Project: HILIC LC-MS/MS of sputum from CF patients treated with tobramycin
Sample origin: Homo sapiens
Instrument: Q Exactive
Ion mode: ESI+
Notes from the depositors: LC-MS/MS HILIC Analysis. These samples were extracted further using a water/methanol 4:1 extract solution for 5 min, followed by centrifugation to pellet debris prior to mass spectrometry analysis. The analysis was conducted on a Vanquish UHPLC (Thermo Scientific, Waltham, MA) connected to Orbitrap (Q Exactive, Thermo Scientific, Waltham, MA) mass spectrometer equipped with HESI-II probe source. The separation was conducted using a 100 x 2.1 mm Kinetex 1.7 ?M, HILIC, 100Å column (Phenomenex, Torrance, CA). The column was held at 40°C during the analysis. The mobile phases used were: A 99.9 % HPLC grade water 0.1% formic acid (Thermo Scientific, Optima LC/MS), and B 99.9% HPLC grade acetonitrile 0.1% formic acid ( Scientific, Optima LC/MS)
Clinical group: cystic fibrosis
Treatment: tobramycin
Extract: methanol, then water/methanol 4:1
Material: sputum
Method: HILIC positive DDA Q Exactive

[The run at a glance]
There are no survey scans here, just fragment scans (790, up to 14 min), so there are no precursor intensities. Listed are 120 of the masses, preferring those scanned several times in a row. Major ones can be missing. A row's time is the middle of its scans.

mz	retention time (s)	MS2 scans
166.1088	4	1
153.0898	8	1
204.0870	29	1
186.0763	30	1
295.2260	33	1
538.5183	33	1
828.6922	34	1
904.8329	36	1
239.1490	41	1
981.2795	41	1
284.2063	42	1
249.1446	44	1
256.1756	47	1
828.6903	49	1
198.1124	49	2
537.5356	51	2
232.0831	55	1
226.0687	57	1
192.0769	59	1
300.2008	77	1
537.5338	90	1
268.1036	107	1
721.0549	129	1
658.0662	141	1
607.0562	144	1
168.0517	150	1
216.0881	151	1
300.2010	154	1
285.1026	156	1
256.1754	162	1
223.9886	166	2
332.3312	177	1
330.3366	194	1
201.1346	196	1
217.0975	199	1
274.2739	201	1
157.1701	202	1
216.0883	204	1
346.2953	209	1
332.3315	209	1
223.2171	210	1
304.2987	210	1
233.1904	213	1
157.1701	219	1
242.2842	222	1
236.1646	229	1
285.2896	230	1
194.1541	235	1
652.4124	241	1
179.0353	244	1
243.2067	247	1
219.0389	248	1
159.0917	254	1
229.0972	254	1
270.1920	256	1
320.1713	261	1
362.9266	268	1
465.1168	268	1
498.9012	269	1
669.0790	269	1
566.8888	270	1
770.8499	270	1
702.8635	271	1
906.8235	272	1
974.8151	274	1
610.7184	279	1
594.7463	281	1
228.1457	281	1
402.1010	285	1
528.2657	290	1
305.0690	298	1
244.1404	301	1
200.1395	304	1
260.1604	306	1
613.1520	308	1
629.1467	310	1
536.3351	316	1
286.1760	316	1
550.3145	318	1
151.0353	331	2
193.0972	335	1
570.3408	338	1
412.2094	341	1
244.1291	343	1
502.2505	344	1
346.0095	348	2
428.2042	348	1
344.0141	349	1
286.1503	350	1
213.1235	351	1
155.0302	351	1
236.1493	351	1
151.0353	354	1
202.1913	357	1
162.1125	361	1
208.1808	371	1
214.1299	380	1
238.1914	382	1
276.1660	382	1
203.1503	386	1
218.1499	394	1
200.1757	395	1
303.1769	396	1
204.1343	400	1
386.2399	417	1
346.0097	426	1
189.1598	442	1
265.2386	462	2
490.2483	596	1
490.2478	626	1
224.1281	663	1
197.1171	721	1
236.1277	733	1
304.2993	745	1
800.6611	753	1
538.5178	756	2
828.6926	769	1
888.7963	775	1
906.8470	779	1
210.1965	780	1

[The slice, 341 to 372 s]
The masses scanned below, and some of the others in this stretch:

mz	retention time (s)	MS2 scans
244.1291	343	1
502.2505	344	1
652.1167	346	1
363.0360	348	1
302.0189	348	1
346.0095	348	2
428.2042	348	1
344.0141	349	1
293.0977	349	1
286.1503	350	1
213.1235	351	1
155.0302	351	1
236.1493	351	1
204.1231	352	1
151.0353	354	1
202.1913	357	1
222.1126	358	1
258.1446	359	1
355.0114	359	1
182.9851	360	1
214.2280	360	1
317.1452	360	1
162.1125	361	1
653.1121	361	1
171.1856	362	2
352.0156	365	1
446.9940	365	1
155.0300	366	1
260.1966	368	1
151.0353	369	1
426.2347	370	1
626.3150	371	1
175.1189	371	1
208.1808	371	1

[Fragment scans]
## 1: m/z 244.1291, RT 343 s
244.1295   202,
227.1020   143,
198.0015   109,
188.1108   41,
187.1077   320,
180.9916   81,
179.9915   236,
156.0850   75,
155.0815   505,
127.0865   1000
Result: C10H18N3O4+; most likely C10H17N3O4 as [M+H]+. No structure assigned. (p = 0.93).
Ranked candidates for C10H17N3O4 [M+H]+:
Gly-Pro-Ala, CC(NC(=O)C1CCCN1C(=O)CN)C(=O)O (0.41)
none of these (0.59)
Fragment ions:
127.0865 C6H11N2O+
155.0815 C7H11N2O2+ (C3H7NO2 lost)
187.1077 C8H15N2O3+ (C2H3NO lost)
227.1020 C10H15N2O4+ (NH3 lost)
244.1295 C10H18N3O4+ (precursor)

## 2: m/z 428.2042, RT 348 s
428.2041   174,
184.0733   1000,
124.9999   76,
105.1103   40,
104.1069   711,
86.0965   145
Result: [M+H]+ of LPC 9:1;O2, C17H34NO9P. (p = 0.96).
Fragment ions:
86.0965 C5H12N+
104.1069 C5H14NO+
124.9999 C2H6O4P+
184.0733 C5H15NO4P+
428.2041 C17H35NO9P+ (precursor)

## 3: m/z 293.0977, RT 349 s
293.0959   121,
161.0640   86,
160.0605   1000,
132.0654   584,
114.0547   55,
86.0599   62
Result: C10H16N2O8, seen as [M+H]+. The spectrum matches EDTA, OC(=O)CN(CCN(CC(=O)O)CC(=O)O)CC(=O)O (MSI level 2).
Fragment ions:
86.0599 C4H8NO+
114.0547 C5H8NO2+
132.0654 C5H10NO3+
160.0605 C6H10NO4+
293.0959 C10H17N2O8+ (precursor)

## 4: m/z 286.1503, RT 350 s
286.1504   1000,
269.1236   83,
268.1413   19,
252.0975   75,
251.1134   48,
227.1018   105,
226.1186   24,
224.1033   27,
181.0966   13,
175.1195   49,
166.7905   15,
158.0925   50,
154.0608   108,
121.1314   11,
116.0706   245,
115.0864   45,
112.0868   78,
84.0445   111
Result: C11H20N5O4+; most likely C11H19N5O4 as [M+H]+. No structure assigned. (p = 0.86).
Ranked candidates for C11H19N5O4 [M+H]+:
NC(N)=NCCCC(NC(=O)C1CCC(=O)N1)C(=O)O (0.18)
none of these (0.82)
Fragment ions:
84.0445 C4H6NO+
112.0868 C5H10N3+
115.0864 C5H11N2O+
116.0706 C5H10NO2+
154.0608 C6H8N3O2+
158.0925 C6H12N3O2+
175.1195 C6H15N4O2+
181.0966 C9H13N2O2+
224.1033 C10H14N3O3+ (CH6N2O lost)
226.1186 C10H16N3O3+ (CH4N2O lost)
227.1018 C10H15N2O4+ (CH5N3 lost)
251.1134 C11H15N4O3+ (H2O + NH3 lost)
268.1413 C11H18N5O3+ (H2O lost)
269.1236 C11H17N4O4+ (NH3 lost)
286.1504 C11H20N5O4+ (precursor)

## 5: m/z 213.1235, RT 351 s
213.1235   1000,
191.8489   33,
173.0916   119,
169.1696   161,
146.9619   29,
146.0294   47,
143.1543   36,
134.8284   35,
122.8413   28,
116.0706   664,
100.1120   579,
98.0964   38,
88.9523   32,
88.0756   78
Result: C10H17N2O3+; most likely C10H16N2O3 as [M+H]+. No structure assigned. (p = 0.72).
Ranked candidates for C10H16N2O3 [M+H]+:
Pro-Pro, O=C(O)C1CCCN1C(=O)C1CCCN1 (0.45)
none of these (0.55)
Fragment ions:
88.0756 C4H10NO+
98.0964 C6H12N+
100.1120 C6H14N+
116.0706 C5H10NO2+ (C5H7NO lost)
173.0916 C7H13N2O3+ (C3H4 lost)
213.1235 C10H17N2O3+ (precursor)

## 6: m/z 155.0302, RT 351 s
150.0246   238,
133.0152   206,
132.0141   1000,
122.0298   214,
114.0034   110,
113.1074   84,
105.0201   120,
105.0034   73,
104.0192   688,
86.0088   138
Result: Likely magnesium adduct ion: MgC4H7N2O3+. (p = 0.73)

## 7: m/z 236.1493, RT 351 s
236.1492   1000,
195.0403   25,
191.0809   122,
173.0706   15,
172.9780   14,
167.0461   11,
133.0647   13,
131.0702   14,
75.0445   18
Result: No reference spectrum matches. No formula scored well. Small ions: 131.0702 C6H11O3+, 75.0445 C3H7O2+.

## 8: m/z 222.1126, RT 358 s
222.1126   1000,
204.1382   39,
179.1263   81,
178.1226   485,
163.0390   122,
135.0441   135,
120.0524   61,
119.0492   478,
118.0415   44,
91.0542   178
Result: Composition C12H16NO3+; not identified further. (p = 1.00).
Fragment ions:
91.0542 C7H7+
119.0492 C8H7O+
135.0441 C8H7O2+ (C4H9NO lost)
163.0390 C9H7O3+ (C3H9N lost)
178.1226 C11H16NO+ (CO2 lost)
222.1126 C12H16NO3+ (precursor)

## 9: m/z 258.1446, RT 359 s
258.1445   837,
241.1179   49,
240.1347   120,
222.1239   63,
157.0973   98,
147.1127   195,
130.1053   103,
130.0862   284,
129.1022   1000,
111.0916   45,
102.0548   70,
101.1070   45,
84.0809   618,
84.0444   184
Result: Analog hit: a known compound | NC(CCCCNC(=O)CCC(N)C(=O)O)C(=O)O | [M+H]+ | delta -18.0106 | -H2O. (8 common, 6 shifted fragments) That gives C11H20N3O4+. Suggests water lost: an anhydro form, or an in-source dehydration ion of the same compound. The link is tentative.
Fragment ions:
84.0444 C4H6NO+
84.0809 C5H10N+
101.1070 C5H13N2+
102.0548 C4H8NO2+
111.0916 C6H11N2+
129.1022 C6H13N2O+
130.0862 C6H12NO2+
147.1127 C6H15N2O2+
240.1347 C11H18N3O3+ (H2O lost)
241.1179 C11H17N2O4+ (NH3 lost)
258.1445 C11H20N3O4+ (precursor)

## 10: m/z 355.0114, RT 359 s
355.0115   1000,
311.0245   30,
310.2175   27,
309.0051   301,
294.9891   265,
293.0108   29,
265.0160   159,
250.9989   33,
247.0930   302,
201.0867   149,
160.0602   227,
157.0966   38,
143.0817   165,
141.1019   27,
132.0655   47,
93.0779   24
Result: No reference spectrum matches. No formula scored well. Precursor loses CH2O2 to 309.0051, C2H4O2 to 294.9891. Small ions: 143.0817 C6H11N2O2+, 132.0655 C5H10NO3+.

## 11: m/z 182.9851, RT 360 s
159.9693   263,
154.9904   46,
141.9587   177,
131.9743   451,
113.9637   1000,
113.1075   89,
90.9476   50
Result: Reads as inorganic or metal-containing ion. (p = 0.80)

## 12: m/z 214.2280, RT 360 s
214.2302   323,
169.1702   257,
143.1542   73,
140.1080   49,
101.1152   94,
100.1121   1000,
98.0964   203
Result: C12H28N3+; most likely C12H27N3 as [M+H]+. No structure assigned. (p = 0.98).
Fragment ions:
98.0964 C6H12N+
100.1121 C6H14N+
143.1542 C8H19N2+ (C4H9N lost)
169.1702 C10H21N2+ (C2H7N lost)
214.2302 C12H28N3+ (precursor)

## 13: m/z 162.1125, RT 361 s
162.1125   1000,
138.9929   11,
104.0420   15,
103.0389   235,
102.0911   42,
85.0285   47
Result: Composition C7H16NO3+; not identified further. (p = 1.00).
Fragment ions:
85.0285 C4H5O2+
102.0911 C5H12NO+ (C2H4O2 lost)
103.0389 C4H7O3+ (C3H9N lost)
162.1125 C7H16NO3+ (precursor)

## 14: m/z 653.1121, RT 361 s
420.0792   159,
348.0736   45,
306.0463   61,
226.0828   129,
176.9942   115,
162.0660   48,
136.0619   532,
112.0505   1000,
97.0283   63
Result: C19H27N8O14P2+; most likely C19H26N8O14P2 as [M+H]+. No structure assigned. (p = 0.99).
Ranked candidates for C19H26N8O14P2 [M+H]+:
Nc1ccn(C2OC(COP(=O)(O)OC3C(CO)OC(n4cnc5c(N)ncnc54)C3OP(=O)(O)O)C(O)C2O)c(=O)n1 (0.11)
Nc1ccn(C2OC(COP(=O)(O)OC3C(COP(=O)(O)O)OC(n4cnc5c(N)ncnc54)C3O)C(O)C2O)c(=O)n1 (0.10)
Nc1ccn(C2OC(COP(=O)(O)OC3C(CO)OC(n4cnc5c(N)ncnc54)C3O)C(OP(=O)(O)O)C2O)c(=O)n1 (0.07)
Nc1ccn(C2OC(COP(=O)(O)OC3C(O)C(COP(=O)(O)O)OC3n3cnc4c(N)ncnc43)C(O)C2O)c(=O)n1 (0.03)
none of these (0.69)
Fragment ions:
97.0283 C5H5O2+
112.0505 C4H6N3O+
136.0619 C5H6N5+
176.9942 C5H6O5P+

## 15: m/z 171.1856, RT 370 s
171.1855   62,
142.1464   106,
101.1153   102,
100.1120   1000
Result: C10H23N2+; most likely C10H22N2 as [M+H]+. No structure assigned. (p = 0.88).
Fragment ions:
100.1120 C6H14N+ (C4H9N lost)
171.1855 C10H23N2+ (precursor)

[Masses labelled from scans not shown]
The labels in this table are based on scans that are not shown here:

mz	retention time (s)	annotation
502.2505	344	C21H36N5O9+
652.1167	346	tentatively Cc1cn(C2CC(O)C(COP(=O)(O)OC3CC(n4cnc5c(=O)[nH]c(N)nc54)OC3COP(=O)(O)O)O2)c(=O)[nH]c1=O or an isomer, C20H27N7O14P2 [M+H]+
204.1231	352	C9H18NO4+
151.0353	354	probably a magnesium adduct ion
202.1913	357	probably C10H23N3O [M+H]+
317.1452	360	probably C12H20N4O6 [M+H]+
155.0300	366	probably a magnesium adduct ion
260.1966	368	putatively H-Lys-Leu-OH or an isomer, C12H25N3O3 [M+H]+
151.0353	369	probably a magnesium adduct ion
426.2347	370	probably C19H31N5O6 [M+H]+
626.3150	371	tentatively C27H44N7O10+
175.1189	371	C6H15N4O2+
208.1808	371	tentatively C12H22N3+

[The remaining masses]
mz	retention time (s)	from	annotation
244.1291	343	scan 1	probably C10H17N3O4 [M+H]+
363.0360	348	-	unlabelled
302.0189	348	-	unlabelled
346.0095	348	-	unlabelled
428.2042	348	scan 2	LPC 9:1;O2, C17H34NO9P [M+H]+
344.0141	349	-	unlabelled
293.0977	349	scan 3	putatively EDTA, C10H16N2O8 [M+H]+, usually a lab contaminant
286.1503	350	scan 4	probably C11H19N5O4 [M+H]+
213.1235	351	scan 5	probably C10H16N2O3 [M+H]+
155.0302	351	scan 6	probably a magnesium adduct ion
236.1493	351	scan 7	unlabelled
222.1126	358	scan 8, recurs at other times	C12H16NO3+ (perhaps background, or a peak's tail)
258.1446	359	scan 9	C11H20N3O4+
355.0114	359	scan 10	unlabelled
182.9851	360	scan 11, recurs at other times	probably an inorganic or metal-containing ion (perhaps background, or a peak's tail)
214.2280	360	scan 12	probably C12H27N3 [M+H]+
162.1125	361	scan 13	C7H16NO3+
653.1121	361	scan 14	probably C19H26N8O14P2 [M+H]+
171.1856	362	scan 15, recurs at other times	probably C10H22N2 [M+H]+ (perhaps background, or a peak's tail)
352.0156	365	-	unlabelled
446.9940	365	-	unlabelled